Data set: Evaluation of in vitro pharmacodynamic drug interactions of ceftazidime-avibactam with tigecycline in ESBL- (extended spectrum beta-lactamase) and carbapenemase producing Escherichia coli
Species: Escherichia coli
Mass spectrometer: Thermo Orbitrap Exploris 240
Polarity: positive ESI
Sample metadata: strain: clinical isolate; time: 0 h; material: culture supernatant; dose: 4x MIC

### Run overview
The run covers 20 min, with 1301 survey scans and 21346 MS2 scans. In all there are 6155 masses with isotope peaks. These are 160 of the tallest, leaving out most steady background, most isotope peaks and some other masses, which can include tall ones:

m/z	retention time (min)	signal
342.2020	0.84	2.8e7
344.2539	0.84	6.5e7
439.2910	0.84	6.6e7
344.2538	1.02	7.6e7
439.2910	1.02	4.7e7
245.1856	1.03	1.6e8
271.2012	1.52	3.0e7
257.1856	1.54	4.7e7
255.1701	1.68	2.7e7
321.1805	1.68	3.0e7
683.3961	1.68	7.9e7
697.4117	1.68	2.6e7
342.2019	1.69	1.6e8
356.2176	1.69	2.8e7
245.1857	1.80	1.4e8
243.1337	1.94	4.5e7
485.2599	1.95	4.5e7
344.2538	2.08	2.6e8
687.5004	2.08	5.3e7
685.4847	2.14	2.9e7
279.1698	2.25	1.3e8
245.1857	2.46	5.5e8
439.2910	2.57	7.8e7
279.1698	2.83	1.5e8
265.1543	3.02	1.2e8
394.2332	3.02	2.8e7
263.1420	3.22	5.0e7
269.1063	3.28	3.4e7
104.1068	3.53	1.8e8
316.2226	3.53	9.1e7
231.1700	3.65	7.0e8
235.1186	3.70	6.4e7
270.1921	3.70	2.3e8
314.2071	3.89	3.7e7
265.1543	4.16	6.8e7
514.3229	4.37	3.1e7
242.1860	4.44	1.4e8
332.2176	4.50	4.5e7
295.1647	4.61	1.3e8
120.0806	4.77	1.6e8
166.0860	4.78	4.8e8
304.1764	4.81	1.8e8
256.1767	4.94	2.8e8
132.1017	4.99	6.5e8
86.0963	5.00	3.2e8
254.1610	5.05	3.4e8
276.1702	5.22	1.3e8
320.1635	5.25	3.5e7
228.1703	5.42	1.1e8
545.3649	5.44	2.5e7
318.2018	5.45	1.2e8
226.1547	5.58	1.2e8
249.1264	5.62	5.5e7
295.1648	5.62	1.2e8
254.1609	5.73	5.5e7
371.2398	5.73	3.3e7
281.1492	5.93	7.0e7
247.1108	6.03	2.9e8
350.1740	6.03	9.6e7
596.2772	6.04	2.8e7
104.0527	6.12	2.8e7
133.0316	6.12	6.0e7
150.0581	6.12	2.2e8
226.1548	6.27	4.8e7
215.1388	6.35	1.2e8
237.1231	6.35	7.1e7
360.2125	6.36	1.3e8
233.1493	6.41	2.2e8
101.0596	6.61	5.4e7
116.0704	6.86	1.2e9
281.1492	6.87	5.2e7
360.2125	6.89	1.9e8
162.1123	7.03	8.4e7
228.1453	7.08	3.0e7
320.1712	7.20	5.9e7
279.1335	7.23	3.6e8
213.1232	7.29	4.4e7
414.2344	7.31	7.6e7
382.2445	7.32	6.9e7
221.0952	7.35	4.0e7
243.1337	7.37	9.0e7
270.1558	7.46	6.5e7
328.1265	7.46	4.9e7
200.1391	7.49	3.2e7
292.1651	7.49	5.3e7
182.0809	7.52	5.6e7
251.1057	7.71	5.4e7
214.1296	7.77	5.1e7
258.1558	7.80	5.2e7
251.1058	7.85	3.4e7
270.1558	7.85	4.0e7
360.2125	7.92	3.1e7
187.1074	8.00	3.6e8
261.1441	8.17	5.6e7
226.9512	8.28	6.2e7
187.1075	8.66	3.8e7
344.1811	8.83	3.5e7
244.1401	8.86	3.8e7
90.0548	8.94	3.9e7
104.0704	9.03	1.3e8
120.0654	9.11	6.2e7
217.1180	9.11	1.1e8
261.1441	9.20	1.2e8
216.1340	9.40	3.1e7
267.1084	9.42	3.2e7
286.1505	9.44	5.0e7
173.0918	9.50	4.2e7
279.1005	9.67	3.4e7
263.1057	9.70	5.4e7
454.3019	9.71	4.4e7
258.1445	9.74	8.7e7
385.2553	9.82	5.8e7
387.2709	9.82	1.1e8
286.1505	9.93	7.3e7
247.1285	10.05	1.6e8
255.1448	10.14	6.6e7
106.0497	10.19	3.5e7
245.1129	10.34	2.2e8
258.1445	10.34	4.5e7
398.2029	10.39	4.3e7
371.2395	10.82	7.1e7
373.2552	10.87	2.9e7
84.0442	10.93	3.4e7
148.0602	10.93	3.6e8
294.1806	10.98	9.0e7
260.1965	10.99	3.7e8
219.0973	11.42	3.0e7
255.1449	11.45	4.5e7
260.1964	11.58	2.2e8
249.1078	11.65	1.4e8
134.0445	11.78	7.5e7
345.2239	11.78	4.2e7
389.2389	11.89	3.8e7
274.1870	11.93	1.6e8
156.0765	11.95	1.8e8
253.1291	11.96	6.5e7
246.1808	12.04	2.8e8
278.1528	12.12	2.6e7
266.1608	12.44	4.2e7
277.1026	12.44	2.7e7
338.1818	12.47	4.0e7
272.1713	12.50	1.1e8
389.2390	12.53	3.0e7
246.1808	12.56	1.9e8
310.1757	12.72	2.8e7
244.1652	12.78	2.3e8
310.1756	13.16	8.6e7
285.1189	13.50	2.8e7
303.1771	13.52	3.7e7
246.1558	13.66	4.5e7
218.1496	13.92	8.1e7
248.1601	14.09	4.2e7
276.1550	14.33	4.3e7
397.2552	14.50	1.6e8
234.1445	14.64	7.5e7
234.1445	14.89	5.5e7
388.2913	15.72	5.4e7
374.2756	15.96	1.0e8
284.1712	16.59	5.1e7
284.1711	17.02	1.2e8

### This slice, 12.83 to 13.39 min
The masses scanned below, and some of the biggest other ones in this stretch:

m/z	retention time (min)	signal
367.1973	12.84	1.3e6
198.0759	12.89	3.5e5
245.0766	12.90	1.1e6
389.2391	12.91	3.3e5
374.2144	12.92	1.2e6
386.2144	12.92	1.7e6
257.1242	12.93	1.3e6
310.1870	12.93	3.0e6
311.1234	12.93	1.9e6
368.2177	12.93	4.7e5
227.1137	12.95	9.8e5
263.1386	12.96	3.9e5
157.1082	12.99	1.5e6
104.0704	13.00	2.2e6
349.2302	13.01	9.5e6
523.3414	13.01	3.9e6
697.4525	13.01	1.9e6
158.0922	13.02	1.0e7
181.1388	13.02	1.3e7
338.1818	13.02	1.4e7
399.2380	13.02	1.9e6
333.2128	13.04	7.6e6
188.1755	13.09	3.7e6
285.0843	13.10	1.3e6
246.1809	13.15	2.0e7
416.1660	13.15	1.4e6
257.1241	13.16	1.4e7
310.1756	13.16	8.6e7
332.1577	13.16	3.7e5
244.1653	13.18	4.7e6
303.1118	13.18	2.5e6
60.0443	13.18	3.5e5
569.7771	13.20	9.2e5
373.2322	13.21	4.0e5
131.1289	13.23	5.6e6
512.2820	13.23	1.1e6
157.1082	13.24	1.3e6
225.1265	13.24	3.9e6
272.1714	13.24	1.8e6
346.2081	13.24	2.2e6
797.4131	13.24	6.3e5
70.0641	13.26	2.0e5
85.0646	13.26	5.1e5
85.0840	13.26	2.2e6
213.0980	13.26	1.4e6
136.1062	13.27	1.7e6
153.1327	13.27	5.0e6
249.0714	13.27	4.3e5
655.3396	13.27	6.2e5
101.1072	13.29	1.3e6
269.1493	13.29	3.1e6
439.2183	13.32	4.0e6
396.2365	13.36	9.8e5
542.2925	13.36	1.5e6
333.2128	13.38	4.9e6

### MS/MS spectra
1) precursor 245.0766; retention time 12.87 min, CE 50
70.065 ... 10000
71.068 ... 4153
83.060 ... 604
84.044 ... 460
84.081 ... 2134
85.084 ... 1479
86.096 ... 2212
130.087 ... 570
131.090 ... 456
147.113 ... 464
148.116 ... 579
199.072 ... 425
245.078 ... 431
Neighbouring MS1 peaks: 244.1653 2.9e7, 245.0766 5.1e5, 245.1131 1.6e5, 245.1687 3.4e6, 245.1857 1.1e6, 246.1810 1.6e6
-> Tentative composition C9H13N2O6+. (p = 0.53) The spectrum may be mixed.
Candidates for C9H12N2O6 [M+H]+, with the chance of each:
- 10% PyroGlu-Asp, O=C(O)CC(NC(=O)C1CCC(=O)N1)C(=O)O
- 90% something else
Peak formulas, by exact mass:
- 70.065 C4H8N+ (loss of C5H5NO6)
- 83.060 C4H7N2+ (loss of C5H6O6)
- 84.044 C4H6NO+ (loss of C5H7NO5)
- 84.081 C5H10N+ (loss of C4H3NO6)
- 130.087 C6H12NO2+ (loss of C3HNO4)
- 199.072 C8H11N2O4+ (loss of CH2O2)
- 245.078 precursor

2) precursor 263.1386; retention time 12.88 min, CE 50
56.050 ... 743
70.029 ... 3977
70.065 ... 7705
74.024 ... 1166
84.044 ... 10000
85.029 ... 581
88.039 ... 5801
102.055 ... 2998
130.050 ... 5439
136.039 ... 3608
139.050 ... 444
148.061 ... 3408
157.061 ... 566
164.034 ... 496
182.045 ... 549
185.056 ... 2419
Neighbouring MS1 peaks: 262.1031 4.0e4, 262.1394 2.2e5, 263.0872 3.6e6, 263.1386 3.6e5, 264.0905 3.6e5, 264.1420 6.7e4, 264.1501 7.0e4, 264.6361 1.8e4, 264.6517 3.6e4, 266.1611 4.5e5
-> Tentative composition C14H19N2O3+. A better scan would help confirm this. (p = 0.72) The spectrum may be mixed.
Peak formulas, by exact mass:
- 56.050 C3H6N+
- 70.029 C3H4NO+ (loss of C11H15NO2)
- 70.065 C4H8N+ (loss of C10H11NO3)
- 74.024 C2H4NO2+ (loss of C12H15NO)
- 84.044 C4H6NO+ (loss of C10H13NO2)
- 85.029 C4H5O2+ (loss of C10H14N2O)
- 88.039 C3H6NO2+ (loss of C11H13NO)
- 102.055 C4H8NO2+ (loss of C10H11NO)
- 130.050 C5H8NO3+ (loss of C9H11N)
- 136.039 C7H6NO2+ (loss of C7H13NO)
- 139.050 C6H7N2O2+ (loss of C8H12O)
- 157.061 C6H9N2O3+ (loss of C8H10)
- 164.034 C8H6NO3+ (loss of C6H13N)

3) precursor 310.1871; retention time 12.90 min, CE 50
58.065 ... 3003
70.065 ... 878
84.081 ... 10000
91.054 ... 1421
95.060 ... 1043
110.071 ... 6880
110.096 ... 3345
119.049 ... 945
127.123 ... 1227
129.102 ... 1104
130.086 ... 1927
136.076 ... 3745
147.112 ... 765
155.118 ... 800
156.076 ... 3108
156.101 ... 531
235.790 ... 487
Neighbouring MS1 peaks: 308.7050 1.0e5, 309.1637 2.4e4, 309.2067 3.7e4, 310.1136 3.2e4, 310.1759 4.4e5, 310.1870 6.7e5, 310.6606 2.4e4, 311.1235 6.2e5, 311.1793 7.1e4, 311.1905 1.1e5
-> Ranked ion formulas (unconfirmed): C14H24N5O3+, score 0.89. Top candidate: [M+H]+ of C14H23N5O3. Under C14H24N5O3+: fragments: 156.101 C8H14NO2+, 156.076 C6H10N3O2+, 155.118 C8H15N2O+, 147.112 C6H15N2O2+, 136.076 C8H10NO+, 130.086 C6H12NO2+, 129.102 C6H13N2O+, 127.123 C7H15N2+, 119.049 C8H7O+, 110.096 C7H12N+, 110.071 C5H8N3+, 95.060 C5H7N2+, 91.054 C7H7+, 84.081 C5H10N+, 70.065 C4H8N+, 58.065 C3H8N+.

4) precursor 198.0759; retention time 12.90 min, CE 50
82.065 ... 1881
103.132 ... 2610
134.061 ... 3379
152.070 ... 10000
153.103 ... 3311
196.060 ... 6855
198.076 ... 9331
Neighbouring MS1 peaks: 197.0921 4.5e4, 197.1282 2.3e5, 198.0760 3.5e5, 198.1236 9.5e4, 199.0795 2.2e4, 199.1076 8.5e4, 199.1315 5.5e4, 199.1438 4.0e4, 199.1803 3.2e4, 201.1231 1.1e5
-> Ion C9H12NO4+, likely [M+H]+ of C9H11NO4; structure open. (p = 0.83).
Candidates for C9H11NO4 [M+H]+, with the chance of each:
- 25% dopa, NC(Cc1ccc(O)c(O)c1)C(=O)O
- 4% 2-(4-hydroxy-3,5-dimethyl-6-oxo-1H-pyridin-2-yl)acetic acid, Cc1c(O)nc(CC(=O)O)c(C)c1O
- 3% 3, 4 Dihydroxy phenyl alanine, CC(Nc1ccc(O)c(O)c1)C(=O)O
- 68% something else
Peak formulas, by exact mass:
- 82.065 C5H8N+ (loss of C4H4O4)
- 134.061 C8H8NO+ (loss of CH2O2 + H2O)
- 152.070 C8H10NO2+ (loss of CH2O2)
- 198.076 precursor

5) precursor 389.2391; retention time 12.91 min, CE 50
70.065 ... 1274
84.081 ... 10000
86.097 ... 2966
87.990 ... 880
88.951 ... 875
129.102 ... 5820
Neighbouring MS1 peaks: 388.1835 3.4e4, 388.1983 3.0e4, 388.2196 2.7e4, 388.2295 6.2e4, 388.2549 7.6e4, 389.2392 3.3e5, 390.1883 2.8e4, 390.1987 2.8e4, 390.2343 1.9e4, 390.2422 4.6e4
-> [M+H]+ of C17H32N4O6; a weak lead is Lys-Ile-Glu, CCC(C)C(NC(=O)C(N)CCCCN)C(=O)NC(CCC(=O)O)C(=O)O or something close to it. (p = 0.51).
Candidates for C17H32N4O6 [M+H]+, with the chance of each:
- 30% Lys-Ile-Glu, CCC(C)C(NC(=O)C(N)CCCCN)C(=O)NC(CCC(=O)O)C(=O)O
- 11% Lys-Leu-Glu, CC(C)CC(NC(=O)C(N)CCCCN)C(=O)NC(CCC(=O)O)C(=O)O
- 59% something else
Peak formulas, by exact mass:
- 70.065 C4H8N+
- 84.081 C5H10N+
- 86.097 C5H12N+
- 129.102 C6H13N2O+

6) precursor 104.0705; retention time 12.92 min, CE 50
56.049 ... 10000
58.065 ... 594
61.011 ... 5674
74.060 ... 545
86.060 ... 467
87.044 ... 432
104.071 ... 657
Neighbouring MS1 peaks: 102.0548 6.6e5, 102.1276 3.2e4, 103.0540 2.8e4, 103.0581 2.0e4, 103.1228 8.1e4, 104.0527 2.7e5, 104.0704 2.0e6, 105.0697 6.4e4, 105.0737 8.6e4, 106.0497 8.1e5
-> Ion C4H10NO2+, likely [M+H]+ of C4H9NO2; structure open. (p = 0.86).
Candidates for C4H9NO2 [M+H]+, with the chance of each:
- 11% (3-aminooxetan-3-yl)methanol, NC1(CO)COC1
- 89% something else
Peak formulas, by exact mass:
- 56.049 C3H6N+ (loss of CH4O2)
- 58.065 C3H8N+ (loss of CH2O2)
- 74.060 C3H8NO+ (loss of CH2O)
- 86.060 C4H8NO+ (loss of H2O)
- 87.044 C4H7O2+ (loss of NH3)
- 104.071 precursor

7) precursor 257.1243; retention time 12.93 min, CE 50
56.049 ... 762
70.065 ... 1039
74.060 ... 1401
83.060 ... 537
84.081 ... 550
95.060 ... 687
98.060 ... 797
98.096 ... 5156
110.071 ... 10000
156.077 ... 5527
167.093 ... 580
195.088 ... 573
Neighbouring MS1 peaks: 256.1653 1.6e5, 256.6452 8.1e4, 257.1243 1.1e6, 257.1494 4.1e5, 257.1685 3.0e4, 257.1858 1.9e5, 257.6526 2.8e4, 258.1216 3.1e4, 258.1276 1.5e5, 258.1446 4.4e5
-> [M+H]+ of C10H16N4O4; probably Thr-His, CC(O)C(N)C(=O)NC(Cc1cnc[nH]1)C(=O)O or a near isomer. (p = 0.72).
Peak formulas, by exact mass:
- 56.049 C3H6N+
- 70.065 C4H8N+ (loss of C6H9N3O4)
- 74.060 C3H8NO+ (loss of C7H9N3O3)
- 83.060 C4H7N2+ (loss of C6H10N2O4)
- 84.081 C5H10N+ (loss of C5H7N3O4)
- 95.060 C5H7N2+ (loss of C5H10N2O4)
- 98.060 C5H8NO+ (loss of C5H9N3O3)
- 98.096 C6H12N+ (loss of C4H5N3O4)
- 110.071 C5H8N3+ (loss of C5H9NO4)
- 156.077 C6H10N3O2+ (loss of C4H7NO2)
- 167.093 C7H11N4O+ (loss of C3H6O3)
- 195.088 C8H11N4O2+ (loss of C2H6O2)

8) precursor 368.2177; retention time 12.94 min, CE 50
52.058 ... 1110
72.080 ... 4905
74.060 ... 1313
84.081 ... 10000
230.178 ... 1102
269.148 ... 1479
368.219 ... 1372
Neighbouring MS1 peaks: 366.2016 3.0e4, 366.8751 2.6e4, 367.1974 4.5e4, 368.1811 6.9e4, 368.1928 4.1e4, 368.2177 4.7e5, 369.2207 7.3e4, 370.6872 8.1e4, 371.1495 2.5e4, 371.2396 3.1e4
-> Tentative composition C18H30N3O5+. (p = 0.61).
Peak formulas, by exact mass:
- 72.080 C4H10N+
- 74.060 C3H8NO+
- 84.081 C5H10N+
- 230.178 C15H22N2+•
- 368.219 precursor

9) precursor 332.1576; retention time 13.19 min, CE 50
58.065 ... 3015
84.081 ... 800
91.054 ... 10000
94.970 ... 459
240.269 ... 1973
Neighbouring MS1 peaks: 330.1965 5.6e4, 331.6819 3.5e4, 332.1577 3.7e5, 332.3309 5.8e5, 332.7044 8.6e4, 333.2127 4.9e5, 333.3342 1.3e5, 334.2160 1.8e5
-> [M+Na]+ of C15H23N3O4; a weak lead is H-Lys-Tyr-OH, NCCCCC(N)C(=O)NC(Cc1ccc(O)cc1)C(=O)O or something close to it. Another ion of the same compound would help confirm this. (p = 0.53) The spectrum may be mixed.
Peak formulas, by exact mass:
- 58.065 C3H8N+
- 84.081 C5H10N+
- 91.054 C7H7+

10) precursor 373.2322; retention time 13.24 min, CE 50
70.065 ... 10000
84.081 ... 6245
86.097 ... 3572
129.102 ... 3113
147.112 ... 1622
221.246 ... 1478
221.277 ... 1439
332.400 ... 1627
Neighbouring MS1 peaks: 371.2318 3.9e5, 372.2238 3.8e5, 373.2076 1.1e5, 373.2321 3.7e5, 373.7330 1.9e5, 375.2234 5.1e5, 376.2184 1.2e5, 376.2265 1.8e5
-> Fragments with one fitting formula: 129.102 C6H13N2O+, 86.097 C5H12N+, 84.081 C5H10N+, 70.065 C4H8N+. Possible markers: 86.097 (leucine or isoleucine immonium), 84.081 (lysine or pipecolate immonium), 70.065 (proline immonium). Ranked ion formulas (unconfirmed): C18H33N2O6+, score 0.33.

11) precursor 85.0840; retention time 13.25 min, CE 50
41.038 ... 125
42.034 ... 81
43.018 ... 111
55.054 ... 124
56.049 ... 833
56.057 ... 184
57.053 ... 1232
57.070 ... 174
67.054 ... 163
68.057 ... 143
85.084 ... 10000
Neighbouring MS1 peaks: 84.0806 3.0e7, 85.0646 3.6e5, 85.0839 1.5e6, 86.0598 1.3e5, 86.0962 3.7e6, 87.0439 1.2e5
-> The ion is C5H10N+. What was isolated is the M+1 isotope of that ion.

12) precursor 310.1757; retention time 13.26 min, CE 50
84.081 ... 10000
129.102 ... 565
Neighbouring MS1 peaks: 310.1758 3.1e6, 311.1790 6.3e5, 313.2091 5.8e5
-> Appears at about the same time as scan 9, and together they fit one molecule, C15H23N3O4, as [M+Na]+ there and [M+H]+ here. [M+H]+ of C15H23N3O4; a weak lead is H-Lys-Tyr-OH, NCCCCC(N)C(=O)NC(Cc1ccc(O)cc1)C(=O)O or something close to it. (p = 0.53).
Candidates for C15H23N3O4 [M+H]+, with the chance of each:
- 47% H-Lys-Tyr-OH, NCCCCC(N)C(=O)NC(Cc1ccc(O)cc1)C(=O)O
- 7% tyrosyllysine, NCCCCC(NC(=O)C(N)Cc1ccc(O)cc1)C(=O)O
- 46% something else
Peak formulas, by exact mass:
- 84.081 C5H10N+
- 129.102 C6H13N2O+ (loss of C9H11NO3)

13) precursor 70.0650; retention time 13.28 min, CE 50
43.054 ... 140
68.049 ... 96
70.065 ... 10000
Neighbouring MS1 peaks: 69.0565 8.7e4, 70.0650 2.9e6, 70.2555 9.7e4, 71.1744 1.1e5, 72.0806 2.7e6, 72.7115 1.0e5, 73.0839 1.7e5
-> The ion is C4H8N+. Possibly formed in the source. (p = 0.99).
Peak formulas, by exact mass:
- 43.054 C3H7+ (loss of HCN)
- 70.065 precursor

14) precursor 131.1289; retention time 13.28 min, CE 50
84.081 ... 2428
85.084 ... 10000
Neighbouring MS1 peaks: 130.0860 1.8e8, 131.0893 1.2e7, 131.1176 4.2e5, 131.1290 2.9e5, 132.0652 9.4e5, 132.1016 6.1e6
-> The ion is C5H15N4+. Some main peaks are unassigned, so the spectrum may be mixed. The spectrum may be mixed.

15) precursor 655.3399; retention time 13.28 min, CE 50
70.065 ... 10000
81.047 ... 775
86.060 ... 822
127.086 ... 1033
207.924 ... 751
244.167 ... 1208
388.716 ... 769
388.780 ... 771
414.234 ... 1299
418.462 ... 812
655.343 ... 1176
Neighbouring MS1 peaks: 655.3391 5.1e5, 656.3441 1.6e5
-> Fragments with one fitting formula: 127.086 C6H11N2O+, 86.060 C4H8NO+, 70.065 C4H8N+. Possible markers: 70.065 (proline immonium).

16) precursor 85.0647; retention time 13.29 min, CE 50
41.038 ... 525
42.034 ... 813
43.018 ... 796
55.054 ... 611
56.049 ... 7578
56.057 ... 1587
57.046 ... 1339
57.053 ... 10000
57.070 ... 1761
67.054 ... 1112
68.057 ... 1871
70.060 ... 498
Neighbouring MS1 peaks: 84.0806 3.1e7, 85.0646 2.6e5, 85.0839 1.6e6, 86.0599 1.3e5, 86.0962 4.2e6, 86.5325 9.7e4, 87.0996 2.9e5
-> Tentative composition C5H9O+. The spectrum may be mixed.

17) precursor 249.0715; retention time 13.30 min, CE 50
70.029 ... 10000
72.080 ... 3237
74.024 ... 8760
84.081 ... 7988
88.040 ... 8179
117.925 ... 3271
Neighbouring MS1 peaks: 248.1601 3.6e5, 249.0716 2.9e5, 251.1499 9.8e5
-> [M+H]+ of C8H12N2O7; a weak lead is Aspartyl-Aspartate, NC(CC(=O)O)C(=O)NC(CC(=O)O)C(=O)O or something close to it. (p = 0.56).
Peak formulas, by exact mass:
- 70.029 C3H4NO+ (loss of C5H9NO6)
- 72.080 C4H10N+ (loss of C4H3NO7)
- 74.024 C2H4NO2+ (loss of C6H9NO5)
- 84.081 C5H10N+ (loss of C3H3NO7)
- 88.040 C3H6NO2+ (loss of C5H7NO5)

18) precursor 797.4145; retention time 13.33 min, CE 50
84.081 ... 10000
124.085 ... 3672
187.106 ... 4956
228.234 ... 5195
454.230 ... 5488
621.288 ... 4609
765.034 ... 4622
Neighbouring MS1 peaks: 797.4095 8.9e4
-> Tentative composition C32H58N10NaO12+. Another ion of the same compound would help confirm this. (p = 0.51).
Peak formulas, by exact mass:
- 84.081 C5H10N+
- 124.085 C4H11N3Na+

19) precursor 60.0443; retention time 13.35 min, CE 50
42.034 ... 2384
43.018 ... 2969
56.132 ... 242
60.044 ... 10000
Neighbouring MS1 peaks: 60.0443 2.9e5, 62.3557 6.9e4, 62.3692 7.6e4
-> The ion is C2H6NO+. Possibly formed in the source. (p = 1.00).
Peak formulas, by exact mass:
- 42.034 C2H4N+ (loss of H2O)
- 43.018 C2H3O+ (loss of NH3)
- 60.044 precursor

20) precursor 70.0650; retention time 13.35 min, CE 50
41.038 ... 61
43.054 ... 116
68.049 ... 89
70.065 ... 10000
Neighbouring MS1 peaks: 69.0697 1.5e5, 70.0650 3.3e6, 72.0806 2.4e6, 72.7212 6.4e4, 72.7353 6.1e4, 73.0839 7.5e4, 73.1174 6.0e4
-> The ion is C4H8N+. Possibly formed in the source. (p = 0.99).
Peak formulas, by exact mass:
- 41.038 C3H5+ (loss of CH3N)
- 43.054 C3H7+ (loss of HCN)
- 70.065 precursor

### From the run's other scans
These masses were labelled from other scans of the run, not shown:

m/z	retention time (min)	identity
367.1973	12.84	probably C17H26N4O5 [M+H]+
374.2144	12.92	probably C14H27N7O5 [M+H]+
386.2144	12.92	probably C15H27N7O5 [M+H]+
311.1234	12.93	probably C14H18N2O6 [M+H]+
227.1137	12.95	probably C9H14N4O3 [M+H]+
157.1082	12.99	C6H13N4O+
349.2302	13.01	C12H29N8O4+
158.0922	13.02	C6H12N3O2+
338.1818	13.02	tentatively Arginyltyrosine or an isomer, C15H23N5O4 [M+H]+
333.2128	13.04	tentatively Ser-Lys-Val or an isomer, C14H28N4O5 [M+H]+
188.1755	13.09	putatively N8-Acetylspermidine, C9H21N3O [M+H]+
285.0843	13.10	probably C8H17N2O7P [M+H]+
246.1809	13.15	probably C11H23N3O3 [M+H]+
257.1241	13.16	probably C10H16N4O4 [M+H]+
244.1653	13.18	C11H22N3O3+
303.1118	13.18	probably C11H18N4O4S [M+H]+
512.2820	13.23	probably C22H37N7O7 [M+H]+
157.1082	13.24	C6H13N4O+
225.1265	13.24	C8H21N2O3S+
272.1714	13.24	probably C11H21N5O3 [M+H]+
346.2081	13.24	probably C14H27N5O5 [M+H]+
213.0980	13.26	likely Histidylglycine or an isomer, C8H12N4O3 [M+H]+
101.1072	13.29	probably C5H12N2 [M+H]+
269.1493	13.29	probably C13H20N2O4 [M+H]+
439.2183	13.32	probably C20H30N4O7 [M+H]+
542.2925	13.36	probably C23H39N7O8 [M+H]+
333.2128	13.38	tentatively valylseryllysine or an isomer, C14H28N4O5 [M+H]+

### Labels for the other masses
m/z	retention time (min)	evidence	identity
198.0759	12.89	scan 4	probably C9H11NO4 [M+H]+
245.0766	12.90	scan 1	tentatively C9H13N2O6+ (the spectrum may be mixed)
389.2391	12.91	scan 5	tentatively Lys-Ile-Glu or an isomer, C17H32N4O6 [M+H]+
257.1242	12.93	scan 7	likely Thr-His or an isomer, C10H16N4O4 [M+H]+
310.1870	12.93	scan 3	not assigned
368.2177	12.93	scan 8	tentatively C18H30N3O5+
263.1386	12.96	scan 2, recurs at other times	tentatively C14H19N2O3+ (the spectrum may be mixed) (perhaps background, or a peak's tail)
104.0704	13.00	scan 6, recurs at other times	probably C4H9NO2 [M+H]+ (perhaps background, or a peak's tail)
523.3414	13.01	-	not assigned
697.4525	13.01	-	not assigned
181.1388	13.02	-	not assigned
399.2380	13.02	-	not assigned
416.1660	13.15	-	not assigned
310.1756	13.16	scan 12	tentatively H-Lys-Tyr-OH or an isomer, C15H23N3O4 [M+H]+
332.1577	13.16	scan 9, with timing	probably [M+Na]+ of the molecule that gives 310.1756 (tentatively H-Lys-Tyr-OH or an isomer)
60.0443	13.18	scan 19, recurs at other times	C2H6NO+ (perhaps background, or a peak's tail)
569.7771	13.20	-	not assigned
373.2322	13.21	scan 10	not assigned
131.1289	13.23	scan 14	probably C5H15N4+ (the spectrum may be mixed)
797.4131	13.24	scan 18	tentatively C32H58N10NaO12+
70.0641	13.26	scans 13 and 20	C4H8N+
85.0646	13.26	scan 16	tentatively C5H9O+ (the spectrum may be mixed)
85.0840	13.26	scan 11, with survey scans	probably an isotope peak of 84.0806
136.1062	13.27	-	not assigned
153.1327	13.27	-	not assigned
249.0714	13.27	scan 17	tentatively Aspartyl-Aspartate or an isomer, C8H12N2O7 [M+H]+
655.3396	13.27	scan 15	not assigned
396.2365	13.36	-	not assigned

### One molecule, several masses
- At 13.16 min, 2 masses probably come from one molecule, tentatively H-Lys-Tyr-OH or an isomer (C15H23N3O4): 310.1756 [M+H]+ and 332.1577 [M+Na]+.